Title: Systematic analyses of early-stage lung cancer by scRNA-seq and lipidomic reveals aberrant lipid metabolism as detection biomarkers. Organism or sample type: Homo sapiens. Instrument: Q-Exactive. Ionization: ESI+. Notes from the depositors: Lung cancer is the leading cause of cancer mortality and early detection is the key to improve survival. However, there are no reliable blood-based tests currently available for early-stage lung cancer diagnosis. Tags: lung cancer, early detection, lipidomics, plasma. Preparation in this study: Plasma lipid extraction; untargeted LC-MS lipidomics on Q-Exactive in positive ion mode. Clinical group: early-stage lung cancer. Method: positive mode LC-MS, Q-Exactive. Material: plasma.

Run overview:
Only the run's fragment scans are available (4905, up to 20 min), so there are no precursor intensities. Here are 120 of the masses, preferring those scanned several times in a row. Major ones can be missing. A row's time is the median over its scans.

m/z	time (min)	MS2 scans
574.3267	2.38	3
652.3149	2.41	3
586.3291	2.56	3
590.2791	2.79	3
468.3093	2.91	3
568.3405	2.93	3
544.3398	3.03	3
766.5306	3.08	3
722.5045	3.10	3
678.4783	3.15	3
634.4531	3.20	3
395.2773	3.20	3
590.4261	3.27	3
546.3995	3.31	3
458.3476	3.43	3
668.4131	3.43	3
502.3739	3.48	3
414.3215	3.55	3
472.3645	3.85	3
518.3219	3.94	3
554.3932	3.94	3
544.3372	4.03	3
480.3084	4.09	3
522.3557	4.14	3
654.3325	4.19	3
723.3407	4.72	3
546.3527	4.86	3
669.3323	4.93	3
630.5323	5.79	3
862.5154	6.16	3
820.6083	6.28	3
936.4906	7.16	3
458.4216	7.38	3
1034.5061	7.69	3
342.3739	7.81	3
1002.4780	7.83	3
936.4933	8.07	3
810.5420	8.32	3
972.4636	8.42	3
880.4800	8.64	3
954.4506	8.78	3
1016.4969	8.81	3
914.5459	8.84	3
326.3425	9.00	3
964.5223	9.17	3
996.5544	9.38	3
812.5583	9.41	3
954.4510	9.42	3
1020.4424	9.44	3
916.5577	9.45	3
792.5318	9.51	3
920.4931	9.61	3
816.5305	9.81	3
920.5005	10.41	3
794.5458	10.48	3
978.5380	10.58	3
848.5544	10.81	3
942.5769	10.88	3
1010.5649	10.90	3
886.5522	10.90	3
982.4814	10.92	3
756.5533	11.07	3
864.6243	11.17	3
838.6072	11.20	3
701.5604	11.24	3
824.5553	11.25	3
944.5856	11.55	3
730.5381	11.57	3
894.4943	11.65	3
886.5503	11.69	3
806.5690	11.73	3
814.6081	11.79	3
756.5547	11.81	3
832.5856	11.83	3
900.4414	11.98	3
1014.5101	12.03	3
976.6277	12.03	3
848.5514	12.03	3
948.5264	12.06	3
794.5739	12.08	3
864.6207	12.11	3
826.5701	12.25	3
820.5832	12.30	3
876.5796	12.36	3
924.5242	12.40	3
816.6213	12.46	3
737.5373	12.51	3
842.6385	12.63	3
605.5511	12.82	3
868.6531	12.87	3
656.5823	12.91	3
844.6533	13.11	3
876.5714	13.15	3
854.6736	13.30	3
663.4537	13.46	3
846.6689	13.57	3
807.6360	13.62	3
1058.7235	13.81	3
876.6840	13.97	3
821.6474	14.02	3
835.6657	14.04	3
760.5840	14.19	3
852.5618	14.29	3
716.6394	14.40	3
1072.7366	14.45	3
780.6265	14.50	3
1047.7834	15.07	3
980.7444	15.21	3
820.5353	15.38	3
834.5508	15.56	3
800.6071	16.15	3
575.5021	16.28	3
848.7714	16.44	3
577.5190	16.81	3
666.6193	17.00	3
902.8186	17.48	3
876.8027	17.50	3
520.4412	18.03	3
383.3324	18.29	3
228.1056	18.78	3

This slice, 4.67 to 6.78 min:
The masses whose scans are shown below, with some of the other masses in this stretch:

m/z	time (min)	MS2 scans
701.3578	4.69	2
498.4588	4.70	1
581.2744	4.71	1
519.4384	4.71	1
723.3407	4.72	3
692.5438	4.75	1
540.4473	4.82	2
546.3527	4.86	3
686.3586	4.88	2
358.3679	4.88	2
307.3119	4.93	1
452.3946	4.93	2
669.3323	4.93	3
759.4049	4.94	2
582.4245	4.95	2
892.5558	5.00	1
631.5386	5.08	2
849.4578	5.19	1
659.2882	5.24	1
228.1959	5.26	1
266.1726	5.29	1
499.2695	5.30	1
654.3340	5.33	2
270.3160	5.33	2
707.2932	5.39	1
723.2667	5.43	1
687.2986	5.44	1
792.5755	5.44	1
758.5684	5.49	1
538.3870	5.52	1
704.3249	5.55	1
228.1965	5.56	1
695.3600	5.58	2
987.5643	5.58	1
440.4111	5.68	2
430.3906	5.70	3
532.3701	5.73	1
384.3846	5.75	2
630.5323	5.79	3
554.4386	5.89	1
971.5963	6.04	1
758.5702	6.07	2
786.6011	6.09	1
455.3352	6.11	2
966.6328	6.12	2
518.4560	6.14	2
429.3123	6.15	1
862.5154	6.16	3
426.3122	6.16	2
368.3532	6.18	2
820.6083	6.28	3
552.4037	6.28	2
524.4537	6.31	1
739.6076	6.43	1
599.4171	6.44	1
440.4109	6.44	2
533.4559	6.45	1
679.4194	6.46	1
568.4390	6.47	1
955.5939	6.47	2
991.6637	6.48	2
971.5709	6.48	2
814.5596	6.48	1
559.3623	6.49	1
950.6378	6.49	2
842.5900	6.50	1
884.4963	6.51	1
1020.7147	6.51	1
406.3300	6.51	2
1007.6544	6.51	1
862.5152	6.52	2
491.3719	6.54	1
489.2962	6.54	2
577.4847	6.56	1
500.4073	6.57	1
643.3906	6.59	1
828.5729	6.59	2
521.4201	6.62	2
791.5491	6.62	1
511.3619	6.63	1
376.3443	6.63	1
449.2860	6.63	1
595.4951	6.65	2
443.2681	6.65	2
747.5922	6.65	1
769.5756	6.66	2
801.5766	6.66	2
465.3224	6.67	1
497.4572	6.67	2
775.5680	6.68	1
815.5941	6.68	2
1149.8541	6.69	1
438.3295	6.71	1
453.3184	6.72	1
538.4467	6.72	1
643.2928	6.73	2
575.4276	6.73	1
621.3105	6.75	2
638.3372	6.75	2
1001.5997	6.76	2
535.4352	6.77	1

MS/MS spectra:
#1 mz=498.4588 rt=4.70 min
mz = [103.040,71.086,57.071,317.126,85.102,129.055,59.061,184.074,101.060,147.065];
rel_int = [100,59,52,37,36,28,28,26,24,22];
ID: Best ion formula, uncertain: C31H61O4+. What was isolated is the M+1 isotope of that ion.

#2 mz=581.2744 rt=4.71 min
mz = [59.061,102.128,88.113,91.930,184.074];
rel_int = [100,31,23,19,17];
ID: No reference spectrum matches. No formula scored well. Fragments with one fitting formula: 102.128 C6H16N+, 88.113 C5H14N+, 59.061 C2H7N2+.

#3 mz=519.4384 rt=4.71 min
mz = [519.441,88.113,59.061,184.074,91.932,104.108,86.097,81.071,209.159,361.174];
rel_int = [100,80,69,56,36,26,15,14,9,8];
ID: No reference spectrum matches. No formula scored well. Fragments with one fitting formula: 104.108 C5H14NO+, 88.113 C5H14N+, 86.097 C5H12N+, 81.071 C6H9+, 59.061 C2H7N2+. Often a marker: 104.108 (choline); isomers are possible.

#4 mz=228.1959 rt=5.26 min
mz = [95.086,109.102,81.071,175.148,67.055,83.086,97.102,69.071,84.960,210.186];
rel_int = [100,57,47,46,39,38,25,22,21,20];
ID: Composition C13H26NO2+; not identified further. Class: Fatty Acyls.
Peak assignments: 210.186 C13H24NO+ | 175.148 C13H19+ | 109.102 C8H13+ | 97.102 C7H13+ | 95.086 C7H11+ | 83.086 C6H11+ | 81.071 C6H9+ | 69.071 C5H9+ | 67.055 C5H7+

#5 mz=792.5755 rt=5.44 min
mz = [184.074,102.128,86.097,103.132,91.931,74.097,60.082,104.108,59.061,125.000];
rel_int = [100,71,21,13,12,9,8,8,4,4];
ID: Lipid PC 34:1;O2 (C42H82NO10P, [M+H]+); chains and positions are not fixed.
Peak assignments: 184.074 C5H15NO4P+ | 125.000 C2H6O4P+ | 104.108 C5H14NO+ | 102.128 C6H16N+ | 86.097 C5H12N+ | 74.097 C4H12N+ | 60.082 C3H10N+

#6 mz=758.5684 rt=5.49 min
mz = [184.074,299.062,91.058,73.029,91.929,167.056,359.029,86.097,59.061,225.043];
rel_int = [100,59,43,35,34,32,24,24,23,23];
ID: PC 34:2, C42H80NO8P, [M+H]+; phosphatidylcholine by its class-specific fragments. Only the total of carbons and double bonds is known.
Peak assignments: 184.074 C5H15NO4P+ | 86.097 C5H12N+ | 73.029 C3H5O2+

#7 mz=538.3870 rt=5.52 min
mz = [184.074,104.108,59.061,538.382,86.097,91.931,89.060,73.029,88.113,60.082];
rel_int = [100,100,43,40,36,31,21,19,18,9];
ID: Level 3: LPC 19:0 | C27H56NO7P | [M+H]+.
Peak assignments: 184.074 C5H15NO4P+ | 104.108 C5H14NO+ | 88.113 C5H14N+ | 86.097 C5H12N+ | 73.029 C3H5O2+ | 60.082 C3H10N+

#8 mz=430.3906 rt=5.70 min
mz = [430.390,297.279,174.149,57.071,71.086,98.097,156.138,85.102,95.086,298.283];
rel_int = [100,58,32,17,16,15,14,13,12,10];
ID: C25H52NO4+; most likely C25H51NO4 as [M+H]+. No structure assigned. Class: Fatty Acyls.
Peak assignments: 430.390 C25H52NO4+ precursor | 297.279 C19H37O2+ | 174.149 C9H20NO2+ | 156.138 C9H18NO+ | 98.097 C6H12N+ | 95.086 C7H11+ | 85.102 C6H13+ | 71.086 C5H11+ | 57.071 C4H9+
Possible structures for C25H51NO4 [M+H]+ (probability): 19% CCCCCCCCCCCCCCCC(=O)OC(C)CN(CC(C)O)CC(C)O (in silico) | 81% none of these

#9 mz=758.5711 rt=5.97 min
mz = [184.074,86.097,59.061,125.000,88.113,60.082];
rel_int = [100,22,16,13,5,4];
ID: PC 34:2, C42H80NO8P, [M+H]+; phosphatidylcholine by its class-specific fragments. Only the total of carbons and double bonds is known.
Peak assignments: 184.074 C5H15NO4P+ | 125.000 C2H6O4P+ | 88.113 C5H14N+ | 86.097 C5H12N+ | 60.082 C3H10N+

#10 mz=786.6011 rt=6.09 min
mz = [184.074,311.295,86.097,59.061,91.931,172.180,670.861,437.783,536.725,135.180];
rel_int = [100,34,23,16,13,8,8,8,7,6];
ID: Fragments are those of a phosphatidylcholine. Mass fits PC 36:2, C44H84NO8P, as [M+H]+. Only the total of carbons and double bonds is known.
Peak assignments: 311.295 C20H39O2+ | 184.074 C5H15NO4P+ | 86.097 C5H12N+

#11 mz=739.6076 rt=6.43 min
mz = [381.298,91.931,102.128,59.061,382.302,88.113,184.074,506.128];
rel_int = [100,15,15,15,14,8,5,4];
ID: Best ion formula, uncertain: C42H84NaO8+.
Peak assignments: 381.298 C21H42NaO4+

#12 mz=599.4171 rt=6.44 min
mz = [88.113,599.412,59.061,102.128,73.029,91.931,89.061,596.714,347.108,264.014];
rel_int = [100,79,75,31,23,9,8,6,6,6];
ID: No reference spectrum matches. No formula scored well. Fragments with one fitting formula: 102.128 C6H16N+, 89.061 C4H9O2+, 88.113 C5H14N+, 73.029 C3H5O2+, 59.061 C2H7N2+.

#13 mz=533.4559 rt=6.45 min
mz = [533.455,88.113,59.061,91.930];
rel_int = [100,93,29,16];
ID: Composition C32H62NaO4+; not identified further. This ion alone may not settle the call. Some main peaks are unassigned, so the spectrum may be mixed.

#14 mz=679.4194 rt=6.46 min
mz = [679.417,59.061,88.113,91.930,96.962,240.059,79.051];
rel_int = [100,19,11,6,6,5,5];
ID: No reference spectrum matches. No formula scored well. Fragments with one fitting formula: 88.113 C5H14N+, 59.061 C2H7N2+.

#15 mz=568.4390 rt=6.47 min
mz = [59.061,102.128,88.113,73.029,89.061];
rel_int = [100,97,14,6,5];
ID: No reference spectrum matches. No formula scored well. Fragments with one fitting formula: 102.128 C6H16N+, 89.061 C4H9O2+, 88.113 C5H14N+, 73.029 C3H5O2+, 59.061 C2H7N2+.

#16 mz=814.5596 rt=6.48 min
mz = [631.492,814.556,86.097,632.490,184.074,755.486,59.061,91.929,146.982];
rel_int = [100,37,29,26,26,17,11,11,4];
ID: Probably PC 34:1;O2, C42H82NO10P, as [M+Na]+.
Peak assignments: 814.556 C42H82NNaO10P+ precursor | 755.486 C39H73NaO10P+ | 632.490 C36H67NNaO6+ | 146.982 C2H5NaO4P+ | 86.097 C5H12N+

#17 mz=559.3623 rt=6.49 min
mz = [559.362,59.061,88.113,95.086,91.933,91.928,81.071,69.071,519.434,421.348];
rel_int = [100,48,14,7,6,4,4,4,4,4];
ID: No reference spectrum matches. No formula scored well. Fragments with one fitting formula: 95.086 C7H11+, 88.113 C5H14N+, 81.071 C6H9+, 69.071 C5H9+, 59.061 C2H7N2+.

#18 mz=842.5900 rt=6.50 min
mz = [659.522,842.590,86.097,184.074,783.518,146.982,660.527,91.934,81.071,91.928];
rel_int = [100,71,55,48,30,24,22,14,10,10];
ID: A weak lead: PC 38:4;O2, C46H84NO10P, [M+H]+. This spectrum alone may not be enough to confirm it.
Peak assignments: 842.590 C46H85NO10P+ precursor | 783.518 C43H76O10P+ | 659.522 C41H72O4P+ | 184.074 C5H15NO4P+ | 86.097 C5H12N+ | 81.071 C6H9+

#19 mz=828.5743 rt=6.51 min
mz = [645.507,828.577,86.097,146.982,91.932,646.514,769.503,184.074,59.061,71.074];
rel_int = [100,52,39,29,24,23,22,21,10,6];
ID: A weak lead: PC 35:1;O2, C43H84NO10P, [M+Na]+.
Peak assignments: 828.577 C43H84NNaO10P+ precursor | 769.503 C40H75NaO10P+ | 146.982 C2H5NaO4P+ | 86.097 C5H12N+

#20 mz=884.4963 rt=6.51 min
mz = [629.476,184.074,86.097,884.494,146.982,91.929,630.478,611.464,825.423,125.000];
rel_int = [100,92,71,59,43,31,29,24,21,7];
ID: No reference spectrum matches. No formula scored well. Neutral losses: C3H9N to 825.423. Fragments with one fitting formula: 86.097 C5H12N+.

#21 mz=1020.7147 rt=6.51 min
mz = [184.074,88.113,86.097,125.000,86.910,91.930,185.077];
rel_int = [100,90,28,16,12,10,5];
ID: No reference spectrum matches. No formula scored well. Fragments with one fitting formula: 88.113 C5H14N+, 86.097 C5H12N+.

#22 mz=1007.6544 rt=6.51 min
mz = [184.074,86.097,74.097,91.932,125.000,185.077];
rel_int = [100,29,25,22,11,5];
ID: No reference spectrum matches. No formula scored well. Fragments with one fitting formula: 86.097 C5H12N+, 74.097 C4H12N+.

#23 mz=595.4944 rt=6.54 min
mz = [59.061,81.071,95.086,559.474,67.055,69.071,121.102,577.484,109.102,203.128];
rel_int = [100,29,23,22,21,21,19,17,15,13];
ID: Best ion formula, uncertain: C36H67O6+.
Peak assignments: 577.484 C36H65O5+ | 559.474 C36H63O4+ | 203.128 C10H19O4+ | 121.102 C9H13+ | 109.102 C8H13+ | 95.086 C7H11+ | 81.071 C6H9+ | 69.071 C5H9+ | 67.055 C5H7+

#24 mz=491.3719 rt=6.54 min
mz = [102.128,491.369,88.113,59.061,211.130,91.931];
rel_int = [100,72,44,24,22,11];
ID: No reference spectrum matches. No formula scored well. Fragments with one fitting formula: 102.128 C6H16N+, 88.113 C5H14N+, 59.061 C2H7N2+.

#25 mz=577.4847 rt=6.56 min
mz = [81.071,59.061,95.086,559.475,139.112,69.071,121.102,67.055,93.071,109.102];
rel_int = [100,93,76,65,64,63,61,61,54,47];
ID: A weak lead: FA 36:3;O4, C36H66O6, [M+H-H2O]+. A better scan would help confirm this.
Peak assignments: 559.475 C36H63O4+ | 139.112 C9H15O+ | 121.102 C9H13+ | 109.102 C8H13+ | 95.086 C7H11+ | 93.071 C7H9+ | 81.071 C6H9+ | 69.071 C5H9+ | 67.055 C5H7+

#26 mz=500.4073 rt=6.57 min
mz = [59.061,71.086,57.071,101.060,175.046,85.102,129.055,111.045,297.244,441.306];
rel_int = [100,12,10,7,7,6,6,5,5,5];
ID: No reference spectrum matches. Formula candidates: C27H54N3O5+ 0.09. Fragments with one fitting formula: 85.102 C6H13+, 71.086 C5H11+, 59.061 C2H7N2+, 57.071 C4H9+.

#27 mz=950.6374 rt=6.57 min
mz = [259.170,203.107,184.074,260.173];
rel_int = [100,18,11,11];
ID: Best ion formula, uncertain: C56H88NO11+.
Peak assignments: 259.170 C17H23O2+ | 203.107 C13H15O2+

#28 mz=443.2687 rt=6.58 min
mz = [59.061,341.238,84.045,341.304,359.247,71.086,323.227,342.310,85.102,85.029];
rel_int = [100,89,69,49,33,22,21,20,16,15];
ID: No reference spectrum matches. Formula candidates: C21H39N4O4S+ 0.21. Fragments with one fitting formula: 85.102 C6H13+, 85.029 C4H5O2+, 84.045 C4H6NO+, 71.086 C5H11+, 59.061 C2H7N2+. Often a marker: 84.045 (glutamate or glutamine fragment); isomers are possible.

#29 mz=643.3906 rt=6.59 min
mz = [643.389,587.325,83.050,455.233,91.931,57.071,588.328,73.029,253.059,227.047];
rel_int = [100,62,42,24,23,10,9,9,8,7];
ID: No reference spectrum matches. No formula scored well. Fragments with one fitting formula: 73.029 C3H5O2+, 57.071 C4H9+.

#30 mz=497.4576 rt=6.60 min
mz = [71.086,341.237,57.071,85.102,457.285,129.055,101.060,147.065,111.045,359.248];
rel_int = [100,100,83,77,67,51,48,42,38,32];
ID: Best ion formula, uncertain: C31H61O4+.
Peak assignments: 147.065 C6H11O4+ | 129.055 C6H9O3+ | 111.045 C6H7O2+ | 101.060 C5H9O2+ | 85.102 C6H13+ | 71.086 C5H11+ | 57.071 C4H9+

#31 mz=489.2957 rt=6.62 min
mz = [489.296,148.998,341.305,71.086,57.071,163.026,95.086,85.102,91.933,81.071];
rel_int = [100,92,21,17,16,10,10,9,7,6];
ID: C23H47NaO7P+; most likely C23H47O7P as [M+Na]+. No structure assigned.
Peak assignments: 489.296 C23H47NaO7P+ precursor | 341.305 C21H41O3+ | 148.998 C2H7NaO4P+ | 95.086 C7H11+ | 85.102 C6H13+ | 81.071 C6H9+ | 71.086 C5H11+ | 57.071 C4H9+
Possible structures for C23H47O7P [M+Na]+ (probability): 13% CCCCCCCCCCCCCCCCCC(=O)OCC(O)COP(=O)(OC)OC (in silico) | 7% CCCCCCCCCCCCCCCCCC(=O)OCC(O)COP(=O)(O)OCC (in silico) | 80% none of these

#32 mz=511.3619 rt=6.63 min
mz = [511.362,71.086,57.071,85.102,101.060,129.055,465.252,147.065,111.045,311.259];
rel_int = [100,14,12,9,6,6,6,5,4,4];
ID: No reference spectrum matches. Formula candidates: C29H51O7+ 0.38. Fragments with one fitting formula: 85.102 C6H13+, 71.086 C5H11+, 57.071 C4H9+.

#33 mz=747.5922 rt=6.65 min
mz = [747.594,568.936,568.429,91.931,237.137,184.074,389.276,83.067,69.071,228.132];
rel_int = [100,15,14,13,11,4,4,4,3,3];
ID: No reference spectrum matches. No formula scored well. Fragments with one fitting formula: 69.071 C5H9+.

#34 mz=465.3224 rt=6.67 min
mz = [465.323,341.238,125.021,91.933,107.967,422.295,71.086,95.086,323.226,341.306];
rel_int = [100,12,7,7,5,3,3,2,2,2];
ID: Best ion formula, uncertain: C25H46NaO6+. A better scan would help confirm this.

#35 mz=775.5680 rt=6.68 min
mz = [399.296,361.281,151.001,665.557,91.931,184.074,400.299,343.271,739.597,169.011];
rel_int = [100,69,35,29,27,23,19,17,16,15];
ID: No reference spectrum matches. No formula scored well. Neutral losses: HCl to 739.597.

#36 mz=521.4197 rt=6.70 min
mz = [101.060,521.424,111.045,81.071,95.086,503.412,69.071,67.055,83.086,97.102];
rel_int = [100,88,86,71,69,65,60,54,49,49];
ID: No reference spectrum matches. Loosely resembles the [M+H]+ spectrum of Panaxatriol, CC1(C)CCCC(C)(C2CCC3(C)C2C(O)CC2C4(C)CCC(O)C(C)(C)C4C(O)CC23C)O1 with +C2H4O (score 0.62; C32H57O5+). Formula candidates: C32H57O5+ 0.90. Under C32H57O5+: assigned product ions: 503.412 C32H55O4+, 111.045 C6H7O2+, 101.060 C5H9O2+, 97.102 C7H13+, 95.086 C7H11+, 83.086 C6H11+, 81.071 C6H9+, 69.071 C5H9+, 67.055 C5H7+. Neutral losses: H2O to 503.412.

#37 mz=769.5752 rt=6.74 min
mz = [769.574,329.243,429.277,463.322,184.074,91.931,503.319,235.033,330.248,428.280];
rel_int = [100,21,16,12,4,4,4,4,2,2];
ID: Best ion formula, uncertain: C42H83NaO8P+. This ion alone may not settle the call.
Peak assignments: 769.574 C42H83NaO8P+ precursor | 503.319 C26H48O7P+

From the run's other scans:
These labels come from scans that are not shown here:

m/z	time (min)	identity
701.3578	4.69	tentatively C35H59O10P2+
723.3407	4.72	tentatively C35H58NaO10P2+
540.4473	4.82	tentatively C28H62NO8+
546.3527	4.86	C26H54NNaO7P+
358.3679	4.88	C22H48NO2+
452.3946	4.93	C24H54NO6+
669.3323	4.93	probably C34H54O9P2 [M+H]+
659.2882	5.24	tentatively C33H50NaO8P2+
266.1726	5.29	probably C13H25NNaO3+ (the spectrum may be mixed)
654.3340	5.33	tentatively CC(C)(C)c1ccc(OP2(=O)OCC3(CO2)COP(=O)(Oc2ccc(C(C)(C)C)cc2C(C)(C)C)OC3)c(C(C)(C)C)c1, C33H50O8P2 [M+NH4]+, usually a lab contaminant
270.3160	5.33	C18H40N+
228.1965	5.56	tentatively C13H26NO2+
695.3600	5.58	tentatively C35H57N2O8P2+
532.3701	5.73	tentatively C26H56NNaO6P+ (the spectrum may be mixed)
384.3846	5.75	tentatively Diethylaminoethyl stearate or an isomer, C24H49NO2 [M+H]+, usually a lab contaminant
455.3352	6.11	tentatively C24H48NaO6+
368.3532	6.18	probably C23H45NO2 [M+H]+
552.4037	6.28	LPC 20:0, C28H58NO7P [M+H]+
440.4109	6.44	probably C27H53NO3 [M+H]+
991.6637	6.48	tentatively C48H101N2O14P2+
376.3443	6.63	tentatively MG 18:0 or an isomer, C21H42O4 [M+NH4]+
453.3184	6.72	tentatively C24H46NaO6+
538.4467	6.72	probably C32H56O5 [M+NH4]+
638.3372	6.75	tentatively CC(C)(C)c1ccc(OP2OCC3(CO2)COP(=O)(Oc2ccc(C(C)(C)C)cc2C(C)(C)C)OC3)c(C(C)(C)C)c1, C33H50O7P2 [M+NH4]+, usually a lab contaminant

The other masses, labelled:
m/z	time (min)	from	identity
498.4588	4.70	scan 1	perhaps an isotope peak of C31H61O4+
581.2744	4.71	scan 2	unknown
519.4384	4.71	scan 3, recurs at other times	unknown (perhaps background, or a peak's tail)
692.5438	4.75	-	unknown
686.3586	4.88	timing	probably [M+NH4]+ of the molecule that gives 669.3323 (C34H54O9P2)
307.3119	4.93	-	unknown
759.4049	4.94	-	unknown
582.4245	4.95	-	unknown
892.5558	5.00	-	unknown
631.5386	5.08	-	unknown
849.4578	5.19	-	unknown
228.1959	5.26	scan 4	C13H26NO2+
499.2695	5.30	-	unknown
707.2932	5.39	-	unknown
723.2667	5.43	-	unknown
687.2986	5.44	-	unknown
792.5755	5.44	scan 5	PC 34:1;O2, C42H82NO10P [M+H]+
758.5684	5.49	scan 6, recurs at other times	PC 34:2, C42H80NO8P [M+H]+ (perhaps background, or a peak's tail)
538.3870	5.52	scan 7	LPC 19:0, C27H56NO7P [M+H]+
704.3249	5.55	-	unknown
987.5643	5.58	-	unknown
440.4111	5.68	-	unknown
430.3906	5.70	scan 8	probably C25H51NO4 [M+H]+
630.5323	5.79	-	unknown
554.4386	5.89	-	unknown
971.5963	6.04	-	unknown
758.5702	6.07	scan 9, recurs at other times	PC 34:2, C42H80NO8P [M+H]+ (perhaps background, or a peak's tail)
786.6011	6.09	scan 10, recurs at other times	PC 36:2, C44H84NO8P [M+H]+ (perhaps background, or a peak's tail)
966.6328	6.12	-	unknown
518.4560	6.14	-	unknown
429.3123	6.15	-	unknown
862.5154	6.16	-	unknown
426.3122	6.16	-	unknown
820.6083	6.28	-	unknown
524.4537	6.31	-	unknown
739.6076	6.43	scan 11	tentatively C42H84NaO8+
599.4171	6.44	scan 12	unknown
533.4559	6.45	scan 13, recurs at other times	probably C32H62NaO4+ (the spectrum may be mixed) (perhaps background, or a peak's tail)
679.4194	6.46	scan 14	unknown
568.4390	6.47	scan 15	unknown
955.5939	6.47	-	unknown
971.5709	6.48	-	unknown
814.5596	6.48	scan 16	likely PC 34:1;O2, C42H82NO10P [M+Na]+
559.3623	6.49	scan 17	unknown
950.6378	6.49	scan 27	tentatively C56H88NO11+
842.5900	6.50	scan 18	tentatively PC 38:4;O2, C46H84NO10P [M+H]+
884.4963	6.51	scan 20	unknown
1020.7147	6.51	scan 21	unknown
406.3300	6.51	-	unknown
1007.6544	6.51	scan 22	unknown
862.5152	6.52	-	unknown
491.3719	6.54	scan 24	unknown
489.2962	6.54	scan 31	probably C23H47O7P [M+Na]+
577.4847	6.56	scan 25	tentatively FA 36:3;O4, C36H66O6 [M+H-H2O]+
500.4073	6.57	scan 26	unknown
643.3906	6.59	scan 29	unknown
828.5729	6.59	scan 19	tentatively PC 35:1;O2, C43H84NO10P [M+Na]+
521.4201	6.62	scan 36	unknown
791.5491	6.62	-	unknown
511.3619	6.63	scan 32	unknown
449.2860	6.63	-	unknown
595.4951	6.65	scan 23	tentatively C36H67O6+
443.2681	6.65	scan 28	unknown
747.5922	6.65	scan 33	unknown
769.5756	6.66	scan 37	tentatively C42H83NaO8P+
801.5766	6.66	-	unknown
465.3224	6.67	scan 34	tentatively C25H46NaO6+
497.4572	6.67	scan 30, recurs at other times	tentatively C31H61O4+ (perhaps background, or a peak's tail)
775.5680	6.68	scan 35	unknown
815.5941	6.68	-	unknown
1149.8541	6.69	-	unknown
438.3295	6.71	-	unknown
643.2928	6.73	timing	probably [M+Na]+ of the molecule that gives 638.3372 (C33H50O7P2), usually a lab contaminant
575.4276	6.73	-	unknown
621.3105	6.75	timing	probably [M+H]+ of the molecule that gives 638.3372 (C33H50O7P2), usually a lab contaminant
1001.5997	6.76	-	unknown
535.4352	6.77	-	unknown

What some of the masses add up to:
- At 4.93 min, 2 masses probably come from one molecule, C34H54O9P2: 669.3323 [M+H]+ and 686.3586 [M+NH4]+.
- At 6.75 min, 3 masses probably come from one molecule, tentatively CC(C)(C)c1ccc(OP2OCC3(CO2)COP(=O)(Oc2ccc(C(C)(C)C)cc2C(C)(C)C)OC3)c(C(C)(C)C)c1 (C33H50O7P2), usually a lab contaminant: 638.3372 [M+NH4]+, 621.3105 [M+H]+ and 643.2928 [M+Na]+.